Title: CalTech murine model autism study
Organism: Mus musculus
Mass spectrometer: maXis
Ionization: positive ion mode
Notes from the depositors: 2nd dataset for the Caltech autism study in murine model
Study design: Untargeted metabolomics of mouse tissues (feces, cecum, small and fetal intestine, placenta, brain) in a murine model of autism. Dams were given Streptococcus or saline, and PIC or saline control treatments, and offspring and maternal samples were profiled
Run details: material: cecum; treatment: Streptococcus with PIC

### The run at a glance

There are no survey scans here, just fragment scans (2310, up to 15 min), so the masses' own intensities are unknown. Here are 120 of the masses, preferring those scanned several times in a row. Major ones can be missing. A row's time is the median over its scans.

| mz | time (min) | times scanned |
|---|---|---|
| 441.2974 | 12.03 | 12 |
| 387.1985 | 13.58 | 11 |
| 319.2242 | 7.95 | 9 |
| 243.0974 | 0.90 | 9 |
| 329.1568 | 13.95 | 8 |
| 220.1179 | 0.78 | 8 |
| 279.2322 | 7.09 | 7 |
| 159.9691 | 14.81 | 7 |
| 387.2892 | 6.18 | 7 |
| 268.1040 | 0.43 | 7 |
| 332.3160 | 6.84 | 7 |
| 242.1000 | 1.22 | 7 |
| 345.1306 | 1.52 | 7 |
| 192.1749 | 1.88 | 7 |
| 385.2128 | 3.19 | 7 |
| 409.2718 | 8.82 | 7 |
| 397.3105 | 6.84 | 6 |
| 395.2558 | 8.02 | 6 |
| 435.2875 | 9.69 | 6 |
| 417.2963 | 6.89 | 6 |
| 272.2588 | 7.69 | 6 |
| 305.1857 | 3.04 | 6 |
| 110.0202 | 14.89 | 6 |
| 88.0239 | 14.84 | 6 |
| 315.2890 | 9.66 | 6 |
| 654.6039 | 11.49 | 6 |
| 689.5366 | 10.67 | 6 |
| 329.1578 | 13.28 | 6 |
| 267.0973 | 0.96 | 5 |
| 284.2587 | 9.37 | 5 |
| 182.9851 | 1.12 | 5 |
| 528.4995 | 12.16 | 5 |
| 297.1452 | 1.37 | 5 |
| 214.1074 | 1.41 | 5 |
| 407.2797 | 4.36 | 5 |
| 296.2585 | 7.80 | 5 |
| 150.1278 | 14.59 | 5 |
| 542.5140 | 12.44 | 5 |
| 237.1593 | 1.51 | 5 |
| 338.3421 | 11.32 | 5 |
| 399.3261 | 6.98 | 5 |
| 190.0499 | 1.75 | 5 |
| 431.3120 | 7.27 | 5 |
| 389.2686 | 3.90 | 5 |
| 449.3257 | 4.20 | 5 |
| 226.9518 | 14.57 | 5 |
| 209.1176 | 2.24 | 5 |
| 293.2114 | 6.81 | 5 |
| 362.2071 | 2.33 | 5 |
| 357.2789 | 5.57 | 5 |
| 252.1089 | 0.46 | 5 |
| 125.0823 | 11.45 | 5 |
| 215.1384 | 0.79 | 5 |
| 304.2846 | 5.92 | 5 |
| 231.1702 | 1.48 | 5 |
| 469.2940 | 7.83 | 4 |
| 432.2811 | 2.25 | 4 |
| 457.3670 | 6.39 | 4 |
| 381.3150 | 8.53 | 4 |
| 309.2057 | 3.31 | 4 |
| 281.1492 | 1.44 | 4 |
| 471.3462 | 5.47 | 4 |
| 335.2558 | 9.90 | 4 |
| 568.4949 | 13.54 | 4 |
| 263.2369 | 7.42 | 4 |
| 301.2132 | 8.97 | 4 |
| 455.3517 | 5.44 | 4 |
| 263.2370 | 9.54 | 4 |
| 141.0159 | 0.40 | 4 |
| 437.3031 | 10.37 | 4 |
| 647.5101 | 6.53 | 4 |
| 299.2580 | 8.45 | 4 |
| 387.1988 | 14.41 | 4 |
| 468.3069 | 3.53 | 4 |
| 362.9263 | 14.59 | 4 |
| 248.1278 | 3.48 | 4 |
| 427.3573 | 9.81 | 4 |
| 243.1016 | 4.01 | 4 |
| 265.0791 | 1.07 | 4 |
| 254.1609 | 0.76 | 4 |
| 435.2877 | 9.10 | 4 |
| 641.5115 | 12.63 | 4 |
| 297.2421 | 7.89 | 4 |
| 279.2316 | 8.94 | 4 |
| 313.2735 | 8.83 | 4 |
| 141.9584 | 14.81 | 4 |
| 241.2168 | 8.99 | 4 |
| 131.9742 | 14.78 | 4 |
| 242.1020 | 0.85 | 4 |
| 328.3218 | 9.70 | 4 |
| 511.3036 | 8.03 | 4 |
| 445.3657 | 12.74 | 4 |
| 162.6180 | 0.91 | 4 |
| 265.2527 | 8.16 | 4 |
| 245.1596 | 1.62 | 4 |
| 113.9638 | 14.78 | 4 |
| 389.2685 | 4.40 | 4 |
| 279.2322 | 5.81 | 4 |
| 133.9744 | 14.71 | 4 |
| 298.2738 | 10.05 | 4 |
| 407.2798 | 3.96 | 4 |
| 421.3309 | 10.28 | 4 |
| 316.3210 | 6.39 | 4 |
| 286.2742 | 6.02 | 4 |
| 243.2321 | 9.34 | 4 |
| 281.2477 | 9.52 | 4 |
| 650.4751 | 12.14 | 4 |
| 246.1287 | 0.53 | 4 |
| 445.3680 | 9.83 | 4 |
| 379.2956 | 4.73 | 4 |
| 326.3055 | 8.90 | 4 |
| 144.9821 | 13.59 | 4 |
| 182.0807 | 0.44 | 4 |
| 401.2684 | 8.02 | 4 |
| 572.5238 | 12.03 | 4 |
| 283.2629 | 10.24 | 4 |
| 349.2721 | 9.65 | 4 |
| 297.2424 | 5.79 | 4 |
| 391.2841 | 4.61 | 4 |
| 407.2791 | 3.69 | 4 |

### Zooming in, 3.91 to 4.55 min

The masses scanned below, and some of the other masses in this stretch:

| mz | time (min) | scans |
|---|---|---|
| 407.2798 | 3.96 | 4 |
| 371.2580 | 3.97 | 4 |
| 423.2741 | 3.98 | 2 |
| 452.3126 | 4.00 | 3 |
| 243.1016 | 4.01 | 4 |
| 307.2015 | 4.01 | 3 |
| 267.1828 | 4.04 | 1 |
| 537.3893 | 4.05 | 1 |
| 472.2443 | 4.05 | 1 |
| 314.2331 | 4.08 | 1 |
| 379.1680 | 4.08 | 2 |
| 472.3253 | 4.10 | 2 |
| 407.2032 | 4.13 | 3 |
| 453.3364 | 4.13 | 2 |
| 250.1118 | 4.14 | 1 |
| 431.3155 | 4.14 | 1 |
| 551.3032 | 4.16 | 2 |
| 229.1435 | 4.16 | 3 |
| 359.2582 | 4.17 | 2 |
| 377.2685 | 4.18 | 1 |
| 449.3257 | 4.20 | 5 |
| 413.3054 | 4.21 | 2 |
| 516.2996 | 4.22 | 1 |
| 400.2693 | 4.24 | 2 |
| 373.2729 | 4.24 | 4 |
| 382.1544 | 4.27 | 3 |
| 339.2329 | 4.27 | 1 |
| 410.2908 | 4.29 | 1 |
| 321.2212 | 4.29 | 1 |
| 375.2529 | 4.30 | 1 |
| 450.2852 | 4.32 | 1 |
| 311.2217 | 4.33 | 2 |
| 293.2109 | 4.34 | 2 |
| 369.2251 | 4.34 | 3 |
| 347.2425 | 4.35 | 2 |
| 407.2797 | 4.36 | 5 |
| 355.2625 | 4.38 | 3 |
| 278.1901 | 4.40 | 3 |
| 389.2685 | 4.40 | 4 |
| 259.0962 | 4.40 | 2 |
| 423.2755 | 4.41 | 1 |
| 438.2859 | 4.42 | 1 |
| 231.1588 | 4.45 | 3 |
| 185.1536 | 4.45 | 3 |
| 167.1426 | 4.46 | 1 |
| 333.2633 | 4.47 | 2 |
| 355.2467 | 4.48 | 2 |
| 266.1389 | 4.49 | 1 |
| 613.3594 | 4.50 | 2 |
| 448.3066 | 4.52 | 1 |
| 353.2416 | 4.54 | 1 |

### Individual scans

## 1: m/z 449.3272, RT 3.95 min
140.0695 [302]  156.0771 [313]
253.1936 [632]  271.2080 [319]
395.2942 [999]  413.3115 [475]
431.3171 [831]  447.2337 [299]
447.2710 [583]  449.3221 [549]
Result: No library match. No confident formula. Losses from the precursor: H2O to 431.3171, 3 H2O to 395.2942.

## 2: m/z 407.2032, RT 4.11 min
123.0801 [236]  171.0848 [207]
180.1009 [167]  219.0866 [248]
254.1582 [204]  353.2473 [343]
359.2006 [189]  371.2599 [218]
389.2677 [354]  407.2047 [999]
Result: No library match. No confident formula. Losses from the precursor: CH4S to 359.2006.

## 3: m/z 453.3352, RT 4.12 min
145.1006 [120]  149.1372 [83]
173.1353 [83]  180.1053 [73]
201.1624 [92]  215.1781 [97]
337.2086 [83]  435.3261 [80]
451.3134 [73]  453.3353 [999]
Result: Composition C30H45O3+; not identified further.

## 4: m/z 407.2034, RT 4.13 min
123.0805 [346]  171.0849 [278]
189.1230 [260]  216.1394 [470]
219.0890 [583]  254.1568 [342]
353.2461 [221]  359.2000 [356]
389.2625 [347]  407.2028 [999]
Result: Tentative composition C18H35N2O4S2+. The call may need more than this one scan. (p = 0.58).
Peaks: 123.0805 C8H11O+ | 171.0849 C9H15OS+ | 189.1230 C8H17N2O3+ | 216.1394 C14H18NO+ | 254.1568 C14H24NOS+ | 359.2000 C17H31N2O4S+ (loss of CH4S) | 407.2028 C18H35N2O4S2+ precursor

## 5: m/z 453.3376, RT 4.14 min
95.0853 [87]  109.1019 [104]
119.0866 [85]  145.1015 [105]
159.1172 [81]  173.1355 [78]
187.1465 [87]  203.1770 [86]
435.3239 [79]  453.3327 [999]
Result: Composition C30H45O3+; not identified further. (p = 0.98).
Peaks: 95.0853 C7H11+ | 109.1019 C8H13+ | 119.0866 C9H11+ | 145.1015 C11H13+ | 159.1172 C12H15+ | 435.3239 C30H43O2+ (loss of H2O) | 453.3327 C30H45O3+ precursor

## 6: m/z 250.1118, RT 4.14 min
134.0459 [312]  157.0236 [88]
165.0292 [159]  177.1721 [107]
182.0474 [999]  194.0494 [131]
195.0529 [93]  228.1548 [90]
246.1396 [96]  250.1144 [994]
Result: Composition C11H16N5S+; not identified further. A better scan would help confirm this.

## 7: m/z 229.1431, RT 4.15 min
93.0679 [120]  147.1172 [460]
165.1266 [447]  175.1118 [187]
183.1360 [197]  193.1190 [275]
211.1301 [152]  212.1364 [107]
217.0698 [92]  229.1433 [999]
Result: C12H21O4+; most likely C12H20O4 as [M+H]+. No structure assigned.

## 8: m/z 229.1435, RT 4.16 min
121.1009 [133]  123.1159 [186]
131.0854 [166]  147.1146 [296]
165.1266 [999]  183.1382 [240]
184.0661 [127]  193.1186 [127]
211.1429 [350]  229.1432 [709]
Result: C12H21O4+; most likely C12H20O4 as [M+H]+. No structure assigned. (p = 0.82).
Peaks: 121.1009 C9H13+ | 123.1159 C9H15+ | 131.0854 C10H11+ | 165.1266 C11H17O+ (loss of CH2O2 + H2O) | 183.1382 C11H19O2+ (loss of CH2O2) | 229.1432 C12H21O4+ precursor

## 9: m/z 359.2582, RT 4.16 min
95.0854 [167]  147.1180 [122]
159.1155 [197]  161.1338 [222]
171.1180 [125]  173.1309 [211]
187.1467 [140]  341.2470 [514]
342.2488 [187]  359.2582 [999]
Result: Composition C23H35O3+; not identified further.

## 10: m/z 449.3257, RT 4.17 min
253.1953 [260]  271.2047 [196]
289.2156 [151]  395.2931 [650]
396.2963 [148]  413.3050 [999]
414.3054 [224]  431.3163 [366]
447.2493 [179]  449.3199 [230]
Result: Composition C27H45O5+; not identified further. (p = 0.99). Likely class: Steroids and steroid derivatives.
Candidates for C27H46O6 [M+H-H2O]+, with the chance of each: CC(CCCC(C)C1C(O)CC2C3C(O)CC4CC(O)CCC4(C)C3CC(O)C21C)C(=O)O (10%) | other (90%)
Peaks: 271.2047 C19H27O+ | 289.2156 C19H29O2+ | 395.2931 C27H39O2+ (loss of 3 H2O) | 413.3050 C27H41O3+ (loss of 2 H2O) | 431.3163 C27H43O4+ (loss of H2O)

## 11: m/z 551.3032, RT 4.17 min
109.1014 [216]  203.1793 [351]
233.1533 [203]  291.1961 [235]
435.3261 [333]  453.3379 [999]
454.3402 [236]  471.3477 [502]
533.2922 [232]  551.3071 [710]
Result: C30H47O7S+; most likely C30H46O7S as [M+H]+. No structure assigned. (p = 0.83).
Peaks: 109.1014 C8H13+ | 203.1793 C15H23+ | 233.1533 C15H21O2+ | 291.1961 C18H27O3+ | 435.3261 C27H47O2S+ | 453.3379 C30H45O3+ (loss of H2O4S) | 471.3477 C30H47O4+ (loss of SO3) | 533.2922 C30H45O6S+ (loss of H2O) | 551.3071 C30H47O7S+ precursor

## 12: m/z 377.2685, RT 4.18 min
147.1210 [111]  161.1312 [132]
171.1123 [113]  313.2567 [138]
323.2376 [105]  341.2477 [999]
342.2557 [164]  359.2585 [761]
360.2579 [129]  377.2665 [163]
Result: Composition C23H37O4+; not identified further. (p = 0.99). Likely class: Steroids and steroid derivatives.
Peaks: 161.1312 C12H17+ | 323.2376 C23H31O+ (loss of 3 H2O) | 341.2477 C23H33O2+ (loss of 2 H2O) | 359.2585 C23H35O3+ (loss of H2O) | 377.2665 C23H37O4+ precursor

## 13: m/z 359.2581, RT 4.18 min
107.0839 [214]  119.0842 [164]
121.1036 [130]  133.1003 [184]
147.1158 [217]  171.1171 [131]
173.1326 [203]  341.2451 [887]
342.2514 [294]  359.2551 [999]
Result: Composition C23H35O3+; not identified further. (p = 1.00). Likely class: Steroids and steroid derivatives.
Peaks: 133.1003 C10H13+ | 147.1158 C11H15+ | 171.1171 C13H15+ | 173.1326 C13H17+ | 341.2451 C23H33O2+ (loss of H2O) | 359.2551 C23H35O3+ precursor

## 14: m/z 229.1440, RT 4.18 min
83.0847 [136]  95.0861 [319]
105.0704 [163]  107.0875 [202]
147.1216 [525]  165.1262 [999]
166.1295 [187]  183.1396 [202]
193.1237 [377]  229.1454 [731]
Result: Tentative composition C12H21O4+. (p = 0.84).
Peaks: 83.0847 C6H11+ | 95.0861 C7H11+ | 105.0704 C8H9+ | 165.1262 C11H17O+ (loss of CH2O2 + H2O) | 183.1396 C11H19O2+ (loss of CH2O2) | 193.1237 C12H17O2+ (loss of 2 H2O) | 229.1454 C12H21O4+ precursor

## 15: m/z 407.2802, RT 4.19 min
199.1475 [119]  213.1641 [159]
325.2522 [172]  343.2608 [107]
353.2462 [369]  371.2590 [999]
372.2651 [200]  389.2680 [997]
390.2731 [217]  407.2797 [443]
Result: [M+H]+ of C24H38O5. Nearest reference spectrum 3-alpha-7-beta-12-keto, C12CCC(C(C)CCC(=O)O)C1(C)C(=O)CC1C2C(O)CC2CC(O)CCC21C; the fit is partial, so an isomer is as likely.
Peaks: 199.1475 C15H19+ | 213.1641 C16H21+ | 325.2522 C23H33O+ | 343.2608 C23H35O2+ (loss of CH2O2 + H2O) | 353.2462 C24H33O2+ (loss of 3 H2O) | 371.2590 C24H35O3+ (loss of 2 H2O) | 389.2680 C24H37O4+ (loss of H2O) | 407.2797 C24H39O5+ precursor

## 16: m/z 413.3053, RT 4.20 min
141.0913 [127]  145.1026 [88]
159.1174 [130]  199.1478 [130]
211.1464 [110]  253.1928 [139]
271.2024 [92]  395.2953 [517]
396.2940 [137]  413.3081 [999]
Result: Composition C27H41O3+; not identified further. (p = 0.98). Likely class: Steroids and steroid derivatives.
Peaks: 141.0913 C8H13O2+ | 145.1026 C11H13+ | 159.1174 C12H15+ | 199.1478 C15H19+ | 395.2953 C27H39O2+ (loss of H2O) | 413.3081 C27H41O3+ precursor

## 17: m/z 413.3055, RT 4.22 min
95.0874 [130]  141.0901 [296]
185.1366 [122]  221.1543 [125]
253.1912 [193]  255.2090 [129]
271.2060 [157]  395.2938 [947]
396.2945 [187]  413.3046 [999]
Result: Composition C27H41O3+; not identified further. (p = 0.96). Likely class: Steroids and steroid derivatives.
Peaks: 141.0901 C8H13O2+ | 221.1543 C14H21O2+ | 255.2090 C19H27+ | 271.2060 C19H27O+ | 395.2938 C27H39O2+ (loss of H2O) | 413.3046 C27H41O3+ precursor

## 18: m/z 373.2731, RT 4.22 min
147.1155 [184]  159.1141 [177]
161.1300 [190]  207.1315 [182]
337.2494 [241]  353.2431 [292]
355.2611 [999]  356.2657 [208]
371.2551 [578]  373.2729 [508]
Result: Composition C24H37O3+; not identified further.

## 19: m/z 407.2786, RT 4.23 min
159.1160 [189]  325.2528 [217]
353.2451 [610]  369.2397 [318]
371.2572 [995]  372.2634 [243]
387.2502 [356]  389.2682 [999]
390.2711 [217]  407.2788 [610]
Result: Composition C24H39O5+; not identified further. (p = 1.00). Likely class: Steroids and steroid derivatives.
Peaks: 159.1160 C12H15+ | 325.2528 C23H33O+ | 353.2451 C24H33O2+ (loss of 3 H2O) | 371.2572 C24H35O3+ (loss of 2 H2O) | 389.2682 C24H37O4+ (loss of H2O) | 407.2788 C24H39O5+ precursor

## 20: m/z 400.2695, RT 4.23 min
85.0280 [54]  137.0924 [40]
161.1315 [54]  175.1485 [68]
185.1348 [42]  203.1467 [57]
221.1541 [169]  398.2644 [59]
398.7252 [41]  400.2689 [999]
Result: Tentative composition C21H38NO6+.

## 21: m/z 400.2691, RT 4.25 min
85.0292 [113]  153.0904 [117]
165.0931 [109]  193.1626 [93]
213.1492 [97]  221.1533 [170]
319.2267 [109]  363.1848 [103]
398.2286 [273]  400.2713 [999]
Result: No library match. No confident formula. By mass alone: 85.0292 C4H5O2+.

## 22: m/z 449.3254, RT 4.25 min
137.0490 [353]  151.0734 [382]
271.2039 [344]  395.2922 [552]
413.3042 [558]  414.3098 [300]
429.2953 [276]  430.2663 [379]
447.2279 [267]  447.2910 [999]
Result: Tentative composition C27H45O5+. Much of the strong signal is not assigned to this ion.

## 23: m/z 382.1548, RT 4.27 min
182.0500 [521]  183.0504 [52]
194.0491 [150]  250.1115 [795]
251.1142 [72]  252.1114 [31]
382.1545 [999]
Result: [M+H]+ of C16H23N5O4S, probably CSc1nc(NCC=C(C)C)c2ncn(C3OC(CO)C(O)C3O)c2n1. (p = 0.73).
Candidates for C16H23N5O4S [M+H]+, with the chance of each: CSc1nc(NCC=C(C)C)c2ncn(C3OC(CO)C(O)C3O)c2n1 (73%) | other (27%)
Peaks: 182.0500 C6H8N5S+ | 382.1545 C16H24N5O4S+ precursor

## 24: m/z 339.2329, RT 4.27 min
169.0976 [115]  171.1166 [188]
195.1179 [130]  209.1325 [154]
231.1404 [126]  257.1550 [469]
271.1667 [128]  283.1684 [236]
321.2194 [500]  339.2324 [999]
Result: Tentative composition C23H31O2+. (p = 0.81).
Peaks: 171.1166 C13H15+ | 195.1179 C15H15+ | 209.1325 C16H17+ | 257.1550 C17H21O2+ (loss of C6H10) | 283.1684 C19H23O2+ (loss of C4H8) | 321.2194 C23H29O+ (loss of H2O) | 339.2324 C23H31O2+ precursor

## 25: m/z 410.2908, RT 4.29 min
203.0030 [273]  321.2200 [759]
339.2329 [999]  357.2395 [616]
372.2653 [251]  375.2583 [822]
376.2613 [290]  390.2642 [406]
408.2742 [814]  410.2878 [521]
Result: [M+NH4]+ of C23H36O5; best candidate, uncertain: CCCC1(C(O)CC=CC2C(O)CC(=O)C2CC=CCCCC(=O)O)CCC1.

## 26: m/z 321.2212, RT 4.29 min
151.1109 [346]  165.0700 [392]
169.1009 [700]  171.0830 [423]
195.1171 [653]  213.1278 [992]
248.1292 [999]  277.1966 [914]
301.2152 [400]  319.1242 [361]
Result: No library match. No confident formula. Losses from the precursor: HF to 301.2152.

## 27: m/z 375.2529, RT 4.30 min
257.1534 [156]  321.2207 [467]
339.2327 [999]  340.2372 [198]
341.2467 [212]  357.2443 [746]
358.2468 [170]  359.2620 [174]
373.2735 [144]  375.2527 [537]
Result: Elutes with scan 25, and together they fit one molecule, C23H36O5, as [M+NH4]+ there and [M+H-H2O]+ here. That would make the ion C23H35O4+.
Peaks: 257.1534 C17H21O2+ | 321.2207 C23H29O+ (loss of 3 H2O) | 339.2327 C23H31O2+ (loss of 2 H2O) | 357.2443 C23H33O3+ (loss of H2O) | 375.2527 C23H35O4+ precursor

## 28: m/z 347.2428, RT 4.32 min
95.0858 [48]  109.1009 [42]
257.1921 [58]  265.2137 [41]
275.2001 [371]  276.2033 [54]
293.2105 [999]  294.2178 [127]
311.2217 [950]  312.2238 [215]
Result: C18H35O6+; most likely C18H34O6 as [M+H]+. No structure assigned. (p = 0.94). Likely class: Fatty Acyls.
Peaks: 95.0858 C7H11+ | 109.1009 C8H13+ | 257.1921 C18H25O+ | 275.2001 C18H27O2+ | 293.2105 C18H29O3+ (loss of 3 H2O) | 311.2217 C18H31O4+ (loss of 2 H2O)

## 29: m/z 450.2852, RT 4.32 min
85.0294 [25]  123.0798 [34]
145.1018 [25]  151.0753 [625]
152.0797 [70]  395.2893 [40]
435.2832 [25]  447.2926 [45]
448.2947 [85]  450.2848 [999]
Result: Tentative composition C25H40NO6+. (p = 0.80).
Peaks: 123.0798 C8H11O+ | 151.0753 C9H11O2+ | 450.2848 C25H40NO6+ precursor

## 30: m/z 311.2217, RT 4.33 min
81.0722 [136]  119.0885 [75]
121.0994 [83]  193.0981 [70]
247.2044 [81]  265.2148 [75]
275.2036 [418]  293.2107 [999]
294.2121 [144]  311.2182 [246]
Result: Appears at about the same time as scan 28, and the two masses fit one molecule, C18H34O6, as [M+H]+ there and [M+H-2H2O]+ here. That would make the ion C18H31O4+.
Peaks: 247.2044 C17H27O+ (loss of CH2O2 + H2O) | 265.2148 C17H29O2+ (loss of CH2O2) | 293.2107 C18H29O3+ (loss of H2O) | 311.2182 C18H31O4+ precursor

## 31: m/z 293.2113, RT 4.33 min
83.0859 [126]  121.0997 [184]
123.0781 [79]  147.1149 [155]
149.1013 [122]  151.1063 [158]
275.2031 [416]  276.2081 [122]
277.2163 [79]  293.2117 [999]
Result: Composition C18H29O3+; not identified further. A better scan would help confirm this.

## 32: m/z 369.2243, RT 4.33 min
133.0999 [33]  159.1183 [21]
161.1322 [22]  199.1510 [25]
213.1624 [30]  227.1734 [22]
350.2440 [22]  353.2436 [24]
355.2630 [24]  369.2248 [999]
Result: Comes out with scan 28, and the two masses fit one molecule, C18H34O6, as [M+H]+ there and [M+Na]+ here. That would make the ion C18H34NaO6+.

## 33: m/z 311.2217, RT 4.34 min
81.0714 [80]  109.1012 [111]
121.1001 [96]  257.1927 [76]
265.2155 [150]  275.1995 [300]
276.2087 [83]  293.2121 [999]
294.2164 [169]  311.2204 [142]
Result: Elutes with scan 28, and together they fit one molecule, C18H34O6, as [M+H]+ there and [M+H-2H2O]+ here. The ion is then C18H31O4+.
Peaks: 109.1012 C8H13+ | 121.1001 C9H13+ | 265.2155 C17H29O2+ (loss of CH2O2) | 275.1995 C18H27O2+ (loss of 2 H2O) | 293.2121 C18H29O3+ (loss of H2O) | 311.2204 C18H31O4+ precursor

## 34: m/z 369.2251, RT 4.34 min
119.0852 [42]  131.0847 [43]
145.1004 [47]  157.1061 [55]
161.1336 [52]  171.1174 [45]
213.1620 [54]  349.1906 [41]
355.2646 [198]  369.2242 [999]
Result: Elutes with scan 28, and together they fit one molecule, C18H34O6, as [M+H]+ there and [M+Na]+ here. That would make the ion C18H34NaO6+.

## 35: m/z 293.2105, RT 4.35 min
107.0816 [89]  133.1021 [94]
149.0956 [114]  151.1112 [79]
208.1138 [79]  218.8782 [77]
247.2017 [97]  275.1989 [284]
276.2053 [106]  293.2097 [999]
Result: C18H29O3+; most likely C18H28O3 as [M+H]+. No structure assigned.

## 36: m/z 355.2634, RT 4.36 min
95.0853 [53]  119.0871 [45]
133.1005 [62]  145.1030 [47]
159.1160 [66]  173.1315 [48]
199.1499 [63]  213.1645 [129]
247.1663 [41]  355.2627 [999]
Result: Composition C24H35O2+; not identified further. (p = 1.00).
Peaks: 95.0853 C7H11+ | 133.1005 C10H13+ | 159.1160 C12H15+ | 173.1315 C13H17+ | 199.1499 C15H19+ | 213.1645 C16H21+ | 355.2627 C24H35O2+ precursor

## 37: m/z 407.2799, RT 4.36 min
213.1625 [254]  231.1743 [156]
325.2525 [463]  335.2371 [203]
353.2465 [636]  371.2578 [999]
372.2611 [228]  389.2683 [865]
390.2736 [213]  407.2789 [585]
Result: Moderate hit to 3-alpha-7-beta-12-keto, CC(CCC(=O)O)C1CCC2C3C(O)CC4CC(O)CCC4(C)C3CC(=O)C12C; C24H38O5 as [M+H]+. The formula is firmer than the structure.
Peaks: 213.1625 C16H21+ | 231.1743 C16H23O+ | 325.2525 C23H33O+ | 335.2371 C24H31O+ | 353.2465 C24H33O2+ (loss of 3 H2O) | 371.2578 C24H35O3+ (loss of 2 H2O) | 389.2683 C24H37O4+ (loss of H2O) | 407.2789 C24H39O5+ precursor

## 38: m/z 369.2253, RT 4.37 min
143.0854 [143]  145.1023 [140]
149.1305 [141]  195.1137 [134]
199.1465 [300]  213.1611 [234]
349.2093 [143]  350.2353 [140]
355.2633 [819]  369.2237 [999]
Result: Comes out with scan 28, and the two masses fit one molecule, C18H34O6, as [M+H]+ there and [M+Na]+ here. So this ion is probably C18H34NaO6+.

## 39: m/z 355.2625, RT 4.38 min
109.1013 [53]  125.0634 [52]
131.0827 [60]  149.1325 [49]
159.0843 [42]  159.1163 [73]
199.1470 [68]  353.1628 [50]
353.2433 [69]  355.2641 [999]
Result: Tentative composition C24H35O2+.

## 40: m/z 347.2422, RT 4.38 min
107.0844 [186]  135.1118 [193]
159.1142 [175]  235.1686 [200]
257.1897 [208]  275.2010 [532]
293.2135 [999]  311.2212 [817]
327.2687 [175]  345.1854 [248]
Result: C18H35O6+; most likely C18H34O6 as [M+H]+. No structure assigned.

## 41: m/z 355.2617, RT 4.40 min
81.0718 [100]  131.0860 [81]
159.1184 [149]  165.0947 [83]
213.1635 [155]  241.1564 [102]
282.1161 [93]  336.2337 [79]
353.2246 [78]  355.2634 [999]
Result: Tentative composition C24H35O2+.

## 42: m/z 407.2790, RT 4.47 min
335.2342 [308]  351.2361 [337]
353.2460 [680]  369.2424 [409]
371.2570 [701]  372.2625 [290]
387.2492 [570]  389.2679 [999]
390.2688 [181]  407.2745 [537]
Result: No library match. Candidate ion formulas, none certain: C22H40NaO5+, score 0.09. Losses from the precursor: H2O to 389.2679, 2 H2O to 371.2570, 3 H2O to 353.2460.

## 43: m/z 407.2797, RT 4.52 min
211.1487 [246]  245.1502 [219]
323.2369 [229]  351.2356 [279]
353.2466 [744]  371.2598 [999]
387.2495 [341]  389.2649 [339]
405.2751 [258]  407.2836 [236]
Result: C24H39O5+; most likely C24H38O5 as [M+H]+. No structure assigned.

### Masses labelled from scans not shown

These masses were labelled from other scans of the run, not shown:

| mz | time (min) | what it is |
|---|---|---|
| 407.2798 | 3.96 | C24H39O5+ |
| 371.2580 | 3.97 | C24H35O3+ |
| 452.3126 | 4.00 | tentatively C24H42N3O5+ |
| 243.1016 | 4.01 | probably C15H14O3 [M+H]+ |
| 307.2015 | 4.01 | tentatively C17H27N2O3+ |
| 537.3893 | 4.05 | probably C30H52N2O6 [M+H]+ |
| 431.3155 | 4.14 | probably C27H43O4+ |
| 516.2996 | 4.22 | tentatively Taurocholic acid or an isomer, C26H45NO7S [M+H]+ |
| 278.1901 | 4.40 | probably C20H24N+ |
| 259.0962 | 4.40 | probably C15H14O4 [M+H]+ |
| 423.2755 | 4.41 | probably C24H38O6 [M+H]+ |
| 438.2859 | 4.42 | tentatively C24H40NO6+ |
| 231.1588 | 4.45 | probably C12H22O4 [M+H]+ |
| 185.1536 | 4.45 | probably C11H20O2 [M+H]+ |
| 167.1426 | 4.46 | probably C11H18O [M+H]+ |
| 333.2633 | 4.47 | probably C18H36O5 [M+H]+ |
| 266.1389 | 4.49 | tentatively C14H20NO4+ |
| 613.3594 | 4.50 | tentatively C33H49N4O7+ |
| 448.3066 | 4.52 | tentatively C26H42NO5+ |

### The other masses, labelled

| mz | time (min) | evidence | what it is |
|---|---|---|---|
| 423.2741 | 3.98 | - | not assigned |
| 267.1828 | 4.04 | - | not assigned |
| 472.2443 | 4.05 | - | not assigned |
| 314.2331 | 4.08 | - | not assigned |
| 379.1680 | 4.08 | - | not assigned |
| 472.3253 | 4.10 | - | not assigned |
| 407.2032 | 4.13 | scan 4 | tentatively C18H35N2O4S2+ |
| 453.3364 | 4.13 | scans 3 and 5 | probably C30H45O3+ |
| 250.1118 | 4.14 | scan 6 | probably C11H16N5S+ |
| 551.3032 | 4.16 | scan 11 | probably C30H46O7S [M+H]+ |
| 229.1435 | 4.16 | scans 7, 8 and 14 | probably C12H20O4 [M+H]+ |
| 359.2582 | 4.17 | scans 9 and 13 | probably C23H35O3+ |
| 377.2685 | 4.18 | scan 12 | C23H37O4+ |
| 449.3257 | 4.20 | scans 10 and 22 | C27H45O5+ |
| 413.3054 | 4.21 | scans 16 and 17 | C27H41O3+ |
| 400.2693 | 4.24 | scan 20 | tentatively C21H38NO6+ |
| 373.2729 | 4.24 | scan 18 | probably C24H37O3+ |
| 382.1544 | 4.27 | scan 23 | likely CSc1nc(NCC=C(C)C)c2ncn(C3OC(CO)C(O)C3O)c2n1, C16H23N5O4S [M+H]+ |
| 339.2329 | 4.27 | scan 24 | tentatively C23H31O2+ |
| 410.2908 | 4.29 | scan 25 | tentatively CCCC1(C(O)CC=CC2C(O)CC(=O)C2CC=CCCCC(=O)O)CCC1, C23H36O5 [M+NH4]+ |
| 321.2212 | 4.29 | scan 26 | not assigned |
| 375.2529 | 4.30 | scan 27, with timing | probably [M+H-H2O]+ of the molecule that gives 410.2908 (C23H36O5) |
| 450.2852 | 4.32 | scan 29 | tentatively C25H40NO6+ |
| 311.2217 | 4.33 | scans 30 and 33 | probably C18H30O4 [M+H]+ |
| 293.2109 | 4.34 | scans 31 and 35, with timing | probably [M+H-H2O]+ of the molecule that gives 311.2217 (C18H30O4) |
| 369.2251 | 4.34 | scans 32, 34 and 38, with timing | probably [M+Na]+ of the molecule that gives 347.2425 (C18H34O6) |
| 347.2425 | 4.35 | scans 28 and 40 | probably C18H34O6 [M+H]+ |
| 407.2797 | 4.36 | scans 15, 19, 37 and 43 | tentatively 3-alpha-7-beta-12-keto or an isomer, C24H38O5 [M+H]+ |
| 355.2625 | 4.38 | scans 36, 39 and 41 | C24H35O2+ |
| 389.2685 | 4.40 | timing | probably [M+H-H2O]+ of the molecule that gives 407.2797 (tentatively 3-alpha-7-beta-12-keto or an isomer) |
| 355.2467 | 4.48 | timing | probably [M+Na]+ of the molecule that gives 333.2633 (C18H36O5) |
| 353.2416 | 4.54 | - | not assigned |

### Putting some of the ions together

- At 4.29 min, 2 masses probably come from one molecule, tentatively CCCC1(C(O)CC=CC2C(O)CC(=O)C2CC=CCCCC(=O)O)CCC1 (C23H36O5): 410.2908 [M+NH4]+ and 375.2529 [M+H-H2O]+.
- At 4.33 min, 2 masses probably come from one molecule, C18H30O4: 311.2217 [M+H]+ and 293.2109 [M+H-H2O]+.
- At 4.35 min, 2 masses probably come from one molecule, C18H34O6: 347.2425 [M+H]+ and 369.2251 [M+Na]+.
- At 4.36 min, 2 masses probably come from one molecule, tentatively 3-alpha-7-beta-12-keto or an isomer (C24H38O5): 407.2797 [M+H]+ and 389.2685 [M+H-H2O]+.
- At 4.47 min, 2 masses probably come from one molecule, C18H36O5: 333.2633 [M+H]+ and 355.2467 [M+Na]+.